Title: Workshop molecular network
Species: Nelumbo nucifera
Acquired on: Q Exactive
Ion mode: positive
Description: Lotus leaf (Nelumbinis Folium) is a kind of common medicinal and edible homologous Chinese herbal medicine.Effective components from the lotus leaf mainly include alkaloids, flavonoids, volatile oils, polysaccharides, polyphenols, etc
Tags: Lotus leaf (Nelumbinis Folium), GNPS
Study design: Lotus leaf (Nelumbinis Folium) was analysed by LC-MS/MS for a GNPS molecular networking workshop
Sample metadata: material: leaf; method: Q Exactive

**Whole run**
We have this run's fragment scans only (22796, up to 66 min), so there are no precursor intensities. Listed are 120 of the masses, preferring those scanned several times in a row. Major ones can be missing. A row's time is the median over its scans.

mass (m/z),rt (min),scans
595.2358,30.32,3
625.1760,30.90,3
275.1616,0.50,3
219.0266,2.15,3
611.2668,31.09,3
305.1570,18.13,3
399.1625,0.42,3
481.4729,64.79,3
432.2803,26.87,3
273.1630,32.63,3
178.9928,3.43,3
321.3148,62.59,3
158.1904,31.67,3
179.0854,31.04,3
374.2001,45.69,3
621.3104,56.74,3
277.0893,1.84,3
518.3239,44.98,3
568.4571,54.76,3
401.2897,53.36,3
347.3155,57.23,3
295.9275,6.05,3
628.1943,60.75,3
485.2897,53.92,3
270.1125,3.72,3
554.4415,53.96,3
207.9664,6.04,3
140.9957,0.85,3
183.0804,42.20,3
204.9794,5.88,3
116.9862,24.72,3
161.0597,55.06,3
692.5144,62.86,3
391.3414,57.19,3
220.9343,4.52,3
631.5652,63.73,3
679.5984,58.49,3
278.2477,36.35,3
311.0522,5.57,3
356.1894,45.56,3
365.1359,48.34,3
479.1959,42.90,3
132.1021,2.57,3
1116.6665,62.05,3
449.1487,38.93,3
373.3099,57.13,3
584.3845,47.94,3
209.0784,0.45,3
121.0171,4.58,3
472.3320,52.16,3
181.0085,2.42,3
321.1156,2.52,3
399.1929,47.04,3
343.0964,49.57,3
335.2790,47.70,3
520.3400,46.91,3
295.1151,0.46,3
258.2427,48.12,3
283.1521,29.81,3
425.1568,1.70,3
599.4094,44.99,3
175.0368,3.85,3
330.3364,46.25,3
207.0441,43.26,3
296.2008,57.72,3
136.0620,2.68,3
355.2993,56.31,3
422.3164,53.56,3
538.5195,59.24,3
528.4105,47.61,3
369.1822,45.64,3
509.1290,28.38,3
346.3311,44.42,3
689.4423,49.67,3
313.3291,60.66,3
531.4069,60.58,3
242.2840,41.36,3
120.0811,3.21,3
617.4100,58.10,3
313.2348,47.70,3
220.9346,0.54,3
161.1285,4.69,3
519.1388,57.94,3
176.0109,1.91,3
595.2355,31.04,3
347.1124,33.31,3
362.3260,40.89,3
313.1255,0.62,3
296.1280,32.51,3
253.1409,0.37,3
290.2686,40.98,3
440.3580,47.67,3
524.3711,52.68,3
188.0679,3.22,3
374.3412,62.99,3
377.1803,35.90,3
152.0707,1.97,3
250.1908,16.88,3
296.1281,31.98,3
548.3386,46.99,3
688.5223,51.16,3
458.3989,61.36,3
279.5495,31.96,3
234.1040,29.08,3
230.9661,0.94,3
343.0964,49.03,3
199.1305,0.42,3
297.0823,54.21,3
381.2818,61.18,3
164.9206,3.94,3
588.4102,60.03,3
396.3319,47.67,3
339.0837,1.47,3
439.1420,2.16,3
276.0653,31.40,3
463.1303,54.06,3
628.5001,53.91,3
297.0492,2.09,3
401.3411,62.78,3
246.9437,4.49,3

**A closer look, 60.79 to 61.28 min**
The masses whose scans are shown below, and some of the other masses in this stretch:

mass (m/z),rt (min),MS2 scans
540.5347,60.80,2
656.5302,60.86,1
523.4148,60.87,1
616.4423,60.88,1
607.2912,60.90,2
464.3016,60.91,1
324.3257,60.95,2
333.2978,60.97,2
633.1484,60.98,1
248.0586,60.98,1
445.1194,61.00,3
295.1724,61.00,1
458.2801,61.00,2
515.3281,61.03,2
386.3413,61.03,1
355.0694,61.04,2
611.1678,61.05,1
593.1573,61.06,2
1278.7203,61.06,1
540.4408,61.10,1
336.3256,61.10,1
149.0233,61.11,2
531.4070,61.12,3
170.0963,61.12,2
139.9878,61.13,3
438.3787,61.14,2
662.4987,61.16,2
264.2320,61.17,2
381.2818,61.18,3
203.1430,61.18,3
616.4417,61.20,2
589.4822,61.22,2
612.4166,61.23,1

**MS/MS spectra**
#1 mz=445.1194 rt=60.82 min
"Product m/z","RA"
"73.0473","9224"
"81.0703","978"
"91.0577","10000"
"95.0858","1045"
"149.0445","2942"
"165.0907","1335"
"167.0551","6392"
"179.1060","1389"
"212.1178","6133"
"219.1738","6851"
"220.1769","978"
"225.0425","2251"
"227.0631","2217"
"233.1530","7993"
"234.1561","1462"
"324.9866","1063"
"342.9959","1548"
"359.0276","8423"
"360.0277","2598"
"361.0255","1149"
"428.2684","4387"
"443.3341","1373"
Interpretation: By mass alone: 149.0445 C5H9O5+, 95.0858 C7H11+, 81.0703 C6H9+. No formula scored well. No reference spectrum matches.

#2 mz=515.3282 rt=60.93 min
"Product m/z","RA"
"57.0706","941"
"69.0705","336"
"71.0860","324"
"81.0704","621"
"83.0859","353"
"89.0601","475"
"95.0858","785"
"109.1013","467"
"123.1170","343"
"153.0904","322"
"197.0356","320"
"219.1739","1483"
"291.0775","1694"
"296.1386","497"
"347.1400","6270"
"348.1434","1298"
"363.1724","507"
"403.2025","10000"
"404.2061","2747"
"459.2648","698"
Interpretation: C31H48O4P+; most likely C31H47O4P as [M+H]+. No structure assigned. Estimated probability 0.73.
Assigned peaks: m/z 57.0706 C4H9+ | m/z 81.0704 C6H9+ | m/z 95.0858 C7H11+ | m/z 109.1013 C8H13+ | m/z 219.1739 C15H23O+ | m/z 291.0775 C15H16O4P+ | m/z 347.1400 C19H24O4P+ | m/z 363.1724 C20H28O4P+ | m/z 403.2025 C23H32O4P+

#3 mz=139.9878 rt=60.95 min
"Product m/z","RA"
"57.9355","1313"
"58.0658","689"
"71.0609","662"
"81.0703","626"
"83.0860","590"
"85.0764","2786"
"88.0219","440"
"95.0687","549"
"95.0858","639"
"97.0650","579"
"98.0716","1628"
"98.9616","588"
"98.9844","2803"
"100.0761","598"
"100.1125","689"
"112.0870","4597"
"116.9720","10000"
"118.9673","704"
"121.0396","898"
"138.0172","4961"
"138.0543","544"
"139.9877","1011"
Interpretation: No formula scored well. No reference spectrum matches.

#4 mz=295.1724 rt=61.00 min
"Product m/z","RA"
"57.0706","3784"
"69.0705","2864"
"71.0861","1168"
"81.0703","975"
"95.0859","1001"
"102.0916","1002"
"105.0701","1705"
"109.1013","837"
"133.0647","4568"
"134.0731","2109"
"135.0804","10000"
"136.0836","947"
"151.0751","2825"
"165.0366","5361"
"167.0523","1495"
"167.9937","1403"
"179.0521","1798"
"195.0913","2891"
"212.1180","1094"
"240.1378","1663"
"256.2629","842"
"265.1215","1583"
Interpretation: By mass alone: 135.0804 C9H11O+, 109.1013 C8H13+, 105.0701 C8H9+, 102.0916 C5H12NO+, 95.0859 C7H11+, 81.0703 C6H9+, 71.0861 C5H11+. No formula scored well. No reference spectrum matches.

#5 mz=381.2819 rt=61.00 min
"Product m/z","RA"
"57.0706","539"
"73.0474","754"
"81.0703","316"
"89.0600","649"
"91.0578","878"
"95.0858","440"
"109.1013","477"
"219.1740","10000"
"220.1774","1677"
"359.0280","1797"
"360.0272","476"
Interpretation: By mass alone: 89.0600 C4H9O2+. Tentative formulas, best first: C23H41O2S+, score 0.33. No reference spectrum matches.

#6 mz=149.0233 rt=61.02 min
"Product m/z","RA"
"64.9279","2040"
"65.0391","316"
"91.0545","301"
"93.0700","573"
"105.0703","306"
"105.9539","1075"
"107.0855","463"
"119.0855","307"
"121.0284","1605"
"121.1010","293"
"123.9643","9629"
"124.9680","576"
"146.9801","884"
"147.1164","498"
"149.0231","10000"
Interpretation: Ion formula probably C8H5O3+. Much of the strong signal is not assigned to this ion.

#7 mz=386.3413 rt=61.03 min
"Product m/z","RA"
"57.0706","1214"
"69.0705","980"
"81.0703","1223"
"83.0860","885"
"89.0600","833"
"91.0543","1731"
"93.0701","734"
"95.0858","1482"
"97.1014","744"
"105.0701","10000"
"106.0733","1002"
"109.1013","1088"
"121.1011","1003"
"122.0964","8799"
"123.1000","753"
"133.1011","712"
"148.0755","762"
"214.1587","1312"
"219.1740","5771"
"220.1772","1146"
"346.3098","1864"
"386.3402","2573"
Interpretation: C26H44NO+; most likely C26H43NO as [M+H]+. No structure assigned. Estimated probability 0.84.
Assigned peaks: m/z 57.0706 C4H9+ | m/z 69.0705 C5H9+ | m/z 81.0703 C6H9+ | m/z 83.0860 C6H11+ | m/z 91.0543 C7H7+ | m/z 93.0701 C7H9+ | m/z 95.0858 C7H11+ | m/z 97.1014 C7H13+ | m/z 105.0701 C8H9+ | m/z 109.1013 C8H13+ | m/z 121.1011 C9H13+ | m/z 122.0964 C8H12N+ | m/z 133.1011 C10H13+ | m/z 148.0755 C9H10NO+ | m/z 214.1587 C15H20N+ | m/z 219.1740 C15H23O+ | m/z 346.3098 C23H40NO+ loss of C3H4 | m/z 386.3402 C26H44NO+ (precursor)

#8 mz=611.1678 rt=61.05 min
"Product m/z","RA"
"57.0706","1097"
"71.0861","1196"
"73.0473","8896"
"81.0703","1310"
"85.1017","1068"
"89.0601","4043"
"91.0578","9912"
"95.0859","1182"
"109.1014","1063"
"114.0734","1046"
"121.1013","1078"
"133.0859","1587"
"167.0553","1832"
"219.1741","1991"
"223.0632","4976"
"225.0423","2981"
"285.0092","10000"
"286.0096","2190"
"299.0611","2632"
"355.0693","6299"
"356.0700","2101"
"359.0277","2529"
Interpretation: Reads as siloxane background ion. Estimated probability 0.95.

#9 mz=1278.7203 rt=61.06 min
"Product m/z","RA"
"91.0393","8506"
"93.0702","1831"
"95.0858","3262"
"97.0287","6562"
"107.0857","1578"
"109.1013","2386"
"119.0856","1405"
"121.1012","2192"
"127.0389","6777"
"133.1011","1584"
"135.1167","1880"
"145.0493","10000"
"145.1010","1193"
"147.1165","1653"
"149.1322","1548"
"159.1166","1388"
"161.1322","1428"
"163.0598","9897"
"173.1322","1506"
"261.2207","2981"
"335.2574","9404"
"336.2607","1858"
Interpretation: By mass alone: 173.1322 C13H17+, 161.1322 C12H17+, 159.1166 C12H15+, 149.1322 C11H17+, 147.1165 C11H15+, 145.1010 C11H13+, 135.1167 C10H15+, 133.1011 C10H13+, 127.0389 C6H7O3+, 121.1012 C9H13+, 119.0856 C9H11+, 109.1013 C8H13+, 107.0857 C8H11+, 97.0287 C5H5O2+, 95.0858 C7H11+, 93.0702 C7H9+, 91.0393 C3H7O3+. No formula scored well. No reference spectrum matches.

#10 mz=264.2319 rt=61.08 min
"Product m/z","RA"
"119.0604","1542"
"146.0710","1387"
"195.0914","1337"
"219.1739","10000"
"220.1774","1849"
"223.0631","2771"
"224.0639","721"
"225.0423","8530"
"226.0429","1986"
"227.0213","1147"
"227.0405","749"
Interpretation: Ion formula probably C17H30NO+. Much of the strong signal is not assigned to this ion.

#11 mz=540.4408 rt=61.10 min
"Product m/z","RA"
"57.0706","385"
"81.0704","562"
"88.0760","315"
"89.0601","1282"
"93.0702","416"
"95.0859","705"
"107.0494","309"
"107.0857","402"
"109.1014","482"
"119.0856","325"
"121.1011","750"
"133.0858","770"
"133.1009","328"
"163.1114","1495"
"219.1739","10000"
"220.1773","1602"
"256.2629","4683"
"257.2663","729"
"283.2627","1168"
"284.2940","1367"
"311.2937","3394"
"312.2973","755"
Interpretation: By mass alone: 163.1114 C11H15O+, 133.0858 C6H13O3+, 121.1011 C9H13+, 95.0859 C7H11+, 89.0601 C4H9O2+, 81.0704 C6H9+. No formula scored well. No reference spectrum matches.

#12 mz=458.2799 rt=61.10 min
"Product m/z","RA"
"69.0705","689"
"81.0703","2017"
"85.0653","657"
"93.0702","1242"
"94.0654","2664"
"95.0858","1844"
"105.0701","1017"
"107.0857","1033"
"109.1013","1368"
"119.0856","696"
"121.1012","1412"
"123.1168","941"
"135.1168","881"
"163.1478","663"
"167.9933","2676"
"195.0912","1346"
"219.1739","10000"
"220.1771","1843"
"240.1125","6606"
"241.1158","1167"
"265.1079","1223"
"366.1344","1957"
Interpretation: By mass alone: 163.1478 C12H19+, 135.1168 C10H15+, 123.1168 C9H15+, 121.1012 C9H13+, 119.0856 C9H11+, 109.1013 C8H13+, 107.0857 C8H11+, 105.0701 C8H9+, 95.0858 C7H11+, 94.0654 C6H8N+, 93.0702 C7H9+, 85.0653 C5H9O+, 81.0703 C6H9+. No formula scored well. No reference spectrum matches.

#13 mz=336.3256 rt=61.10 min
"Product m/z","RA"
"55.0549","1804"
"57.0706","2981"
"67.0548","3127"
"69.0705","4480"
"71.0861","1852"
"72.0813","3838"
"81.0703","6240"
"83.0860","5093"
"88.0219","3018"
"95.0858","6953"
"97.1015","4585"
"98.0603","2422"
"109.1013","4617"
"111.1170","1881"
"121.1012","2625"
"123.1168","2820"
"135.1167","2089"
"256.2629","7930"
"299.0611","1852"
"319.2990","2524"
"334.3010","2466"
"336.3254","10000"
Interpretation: Ion formula probably C22H42NO+. Estimated probability 0.84.
Assigned peaks: m/z 55.0549 C4H7+ | m/z 57.0706 C4H9+ | m/z 67.0548 C5H7+ | m/z 69.0705 C5H9+ | m/z 71.0861 C5H11+ | m/z 72.0813 C4H10N+ | m/z 81.0703 C6H9+ | m/z 83.0860 C6H11+ | m/z 95.0858 C7H11+ | m/z 97.1015 C7H13+ | m/z 98.0603 C5H8NO+ | m/z 109.1013 C8H13+ | m/z 111.1170 C8H15+ | m/z 121.1012 C9H13+ | m/z 123.1168 C9H15+ | m/z 135.1167 C10H15+ | m/z 256.2629 C16H34NO+ loss of C6H8 | m/z 319.2990 C22H39O+ loss of NH3 | m/z 336.3254 C22H42NO+ (precursor)

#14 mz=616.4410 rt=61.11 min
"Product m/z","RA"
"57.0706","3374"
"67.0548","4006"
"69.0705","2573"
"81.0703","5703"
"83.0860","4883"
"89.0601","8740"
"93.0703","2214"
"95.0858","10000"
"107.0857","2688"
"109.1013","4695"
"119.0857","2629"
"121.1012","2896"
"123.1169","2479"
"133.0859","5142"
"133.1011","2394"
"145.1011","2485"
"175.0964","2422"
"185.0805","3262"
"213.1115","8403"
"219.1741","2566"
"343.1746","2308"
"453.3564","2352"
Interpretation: By mass alone: 145.1011 C11H13+, 133.1011 C10H13+, 133.0859 C6H13O3+, 123.1169 C9H15+, 121.1012 C9H13+, 119.0857 C9H11+, 109.1013 C8H13+, 107.0857 C8H11+, 95.0858 C7H11+, 93.0703 C7H9+, 89.0601 C4H9O2+, 83.0860 C6H11+, 81.0703 C6H9+. Often a marker: 133.0859 (polyethylene glycol unit), 89.0601 (polyethylene glycol unit); isomers are possible. No formula scored well. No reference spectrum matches.

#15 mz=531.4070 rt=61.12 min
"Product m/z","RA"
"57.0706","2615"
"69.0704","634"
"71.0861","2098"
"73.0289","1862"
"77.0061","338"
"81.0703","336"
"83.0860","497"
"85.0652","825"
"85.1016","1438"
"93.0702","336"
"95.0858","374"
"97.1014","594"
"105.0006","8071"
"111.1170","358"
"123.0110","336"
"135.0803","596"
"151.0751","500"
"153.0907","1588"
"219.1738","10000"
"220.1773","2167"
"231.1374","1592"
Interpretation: By mass alone: 135.0803 C9H11O+, 97.1014 C7H13+, 85.1016 C6H13+, 85.0652 C5H9O+, 73.0289 C3H5O2+, 71.0861 C5H11+, 69.0704 C5H9+. No formula scored well. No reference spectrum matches.

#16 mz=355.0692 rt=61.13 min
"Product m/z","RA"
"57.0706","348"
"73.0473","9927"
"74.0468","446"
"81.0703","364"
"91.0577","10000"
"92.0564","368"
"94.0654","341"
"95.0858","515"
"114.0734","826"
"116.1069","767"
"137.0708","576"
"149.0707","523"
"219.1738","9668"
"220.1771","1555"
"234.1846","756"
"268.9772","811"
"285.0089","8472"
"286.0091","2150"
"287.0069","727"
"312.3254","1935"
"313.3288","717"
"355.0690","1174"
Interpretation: Reads as siloxane background ion. Estimated probability 0.95.

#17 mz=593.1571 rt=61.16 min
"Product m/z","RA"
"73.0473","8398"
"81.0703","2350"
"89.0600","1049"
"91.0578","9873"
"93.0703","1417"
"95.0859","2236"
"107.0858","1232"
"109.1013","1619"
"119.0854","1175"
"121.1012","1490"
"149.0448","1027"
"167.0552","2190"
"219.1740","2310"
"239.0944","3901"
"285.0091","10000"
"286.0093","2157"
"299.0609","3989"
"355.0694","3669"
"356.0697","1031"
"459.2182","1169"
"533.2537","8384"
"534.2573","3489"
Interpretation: By mass alone: 149.0448 C5H9O5+, 121.1012 C9H13+, 119.0854 C9H11+, 109.1013 C8H13+, 107.0858 C8H11+, 95.0859 C7H11+, 93.0703 C7H9+, 89.0600 C4H9O2+, 81.0703 C6H9+. No formula scored well. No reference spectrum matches.

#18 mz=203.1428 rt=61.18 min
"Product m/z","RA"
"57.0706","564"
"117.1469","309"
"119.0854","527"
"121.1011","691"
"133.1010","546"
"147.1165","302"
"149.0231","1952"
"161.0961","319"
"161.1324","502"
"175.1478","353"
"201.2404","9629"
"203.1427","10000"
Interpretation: Ion formula probably C14H19O+. Much of the strong signal is not assigned to this ion.

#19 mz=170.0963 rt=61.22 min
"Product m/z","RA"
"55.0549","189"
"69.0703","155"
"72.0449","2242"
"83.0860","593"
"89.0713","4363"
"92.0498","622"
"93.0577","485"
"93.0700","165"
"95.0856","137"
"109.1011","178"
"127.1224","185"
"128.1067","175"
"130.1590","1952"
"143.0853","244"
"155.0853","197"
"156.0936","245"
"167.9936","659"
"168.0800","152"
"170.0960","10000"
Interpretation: The ion is C12H12N+.

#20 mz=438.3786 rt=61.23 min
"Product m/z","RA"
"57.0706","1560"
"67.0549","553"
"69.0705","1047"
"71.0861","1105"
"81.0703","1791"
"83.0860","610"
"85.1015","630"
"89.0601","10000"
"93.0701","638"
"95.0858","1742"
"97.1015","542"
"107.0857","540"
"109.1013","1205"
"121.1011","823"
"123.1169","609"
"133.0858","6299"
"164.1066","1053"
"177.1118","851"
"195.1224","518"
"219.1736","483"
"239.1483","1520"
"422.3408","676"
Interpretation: Ion formula probably C23H52NO6+. Estimated probability 0.52.
Candidates for C23H48O6 [M+NH4]+, with the chance of each: 0.12 2-[2-[2-[2-(2-tridecoxyethoxy)ethoxy]ethoxy]ethoxy]ethanol, CCCCCCCCCCCCCOCCOCCOCCOCCOCCO | 0.88 none of these
Assigned peaks: m/z 57.0706 C4H9+ | m/z 67.0549 C5H7+ | m/z 69.0705 C5H9+ | m/z 71.0861 C5H11+ | m/z 81.0703 C6H9+ | m/z 83.0860 C6H11+ | m/z 85.1015 C6H13+ | m/z 93.0701 C7H9+ | m/z 95.0858 C7H11+ | m/z 97.1015 C7H13+ | m/z 107.0857 C8H11+ | m/z 109.1013 C8H13+ | m/z 121.1011 C9H13+ | m/z 123.1169 C9H15+ | m/z 164.1066 C10H14NO+ | m/z 195.1224 C8H19O5+ | m/z 219.1736 C15H23O+ | m/z 239.1483 C10H23O6+

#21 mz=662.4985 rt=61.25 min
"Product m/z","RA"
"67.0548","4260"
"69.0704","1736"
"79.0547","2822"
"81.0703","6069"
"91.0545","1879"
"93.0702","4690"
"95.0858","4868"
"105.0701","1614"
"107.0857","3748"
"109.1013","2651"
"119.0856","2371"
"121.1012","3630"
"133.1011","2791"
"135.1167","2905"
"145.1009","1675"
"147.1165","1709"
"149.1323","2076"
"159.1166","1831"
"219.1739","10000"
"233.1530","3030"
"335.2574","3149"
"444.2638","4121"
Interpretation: Tentative formulas, best first: C39H68NO7+, score 0.79. Top candidate: [M+H]+ of C39H67NO7. Assuming C39H68NO7+: fragments: 335.2574 C21H35O3+, 233.1530 C15H21O2+, 219.1739 C15H23O+, 159.1166 C12H15+, 149.1323 C11H17+, 147.1165 C11H15+, 145.1009 C11H13+, 135.1167 C10H15+, 133.1011 C10H13+, 121.1012 C9H13+, 119.0856 C9H11+, 109.1013 C8H13+, 107.0857 C8H11+, 105.0701 C8H9+, 95.0858 C7H11+, 93.0702 C7H9+, 91.0545 C7H7+, 81.0703 C6H9+, 79.0547 C6H7+, 69.0704 C5H9+, 67.0548 C5H7+. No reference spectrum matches.

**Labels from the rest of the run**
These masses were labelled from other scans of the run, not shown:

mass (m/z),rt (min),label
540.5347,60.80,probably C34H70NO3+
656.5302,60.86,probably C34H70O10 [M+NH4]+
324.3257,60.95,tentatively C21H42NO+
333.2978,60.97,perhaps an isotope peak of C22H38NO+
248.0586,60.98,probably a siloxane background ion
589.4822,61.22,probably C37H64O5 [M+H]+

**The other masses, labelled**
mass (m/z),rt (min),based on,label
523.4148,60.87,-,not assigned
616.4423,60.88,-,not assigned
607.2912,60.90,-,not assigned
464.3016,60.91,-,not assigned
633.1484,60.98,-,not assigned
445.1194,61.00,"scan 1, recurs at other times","not assigned (perhaps background, or a peak's tail)"
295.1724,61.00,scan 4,not assigned
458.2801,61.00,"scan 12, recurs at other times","not assigned (perhaps background, or a peak's tail)"
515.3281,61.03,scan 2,probably C31H47O4P [M+H]+
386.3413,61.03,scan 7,probably C26H43NO [M+H]+
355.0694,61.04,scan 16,probably a siloxane background ion
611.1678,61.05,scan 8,probably a siloxane background ion
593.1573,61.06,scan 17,not assigned
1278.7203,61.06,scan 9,not assigned
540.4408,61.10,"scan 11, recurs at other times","not assigned (perhaps background, or a peak's tail)"
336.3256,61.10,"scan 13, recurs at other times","tentatively C22H42NO+ (perhaps background, or a peak's tail)"
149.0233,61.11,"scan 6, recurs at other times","tentatively C8H5O3+ (the spectrum may be mixed) (perhaps background, or a peak's tail)"
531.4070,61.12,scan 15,not assigned
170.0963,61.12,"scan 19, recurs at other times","probably C12H12N+ (perhaps background, or a peak's tail)"
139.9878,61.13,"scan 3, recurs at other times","not assigned (perhaps background, or a peak's tail)"
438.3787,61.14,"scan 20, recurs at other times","tentatively C23H52NO6+ (perhaps background, or a peak's tail)"
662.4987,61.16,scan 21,not assigned
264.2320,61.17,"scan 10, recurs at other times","tentatively C17H30NO+ (the spectrum may be mixed) (perhaps background, or a peak's tail)"
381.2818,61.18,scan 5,not assigned
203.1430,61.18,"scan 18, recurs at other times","tentatively C14H19O+ (the spectrum may be mixed) (perhaps background, or a peak's tail)"
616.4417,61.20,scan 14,not assigned
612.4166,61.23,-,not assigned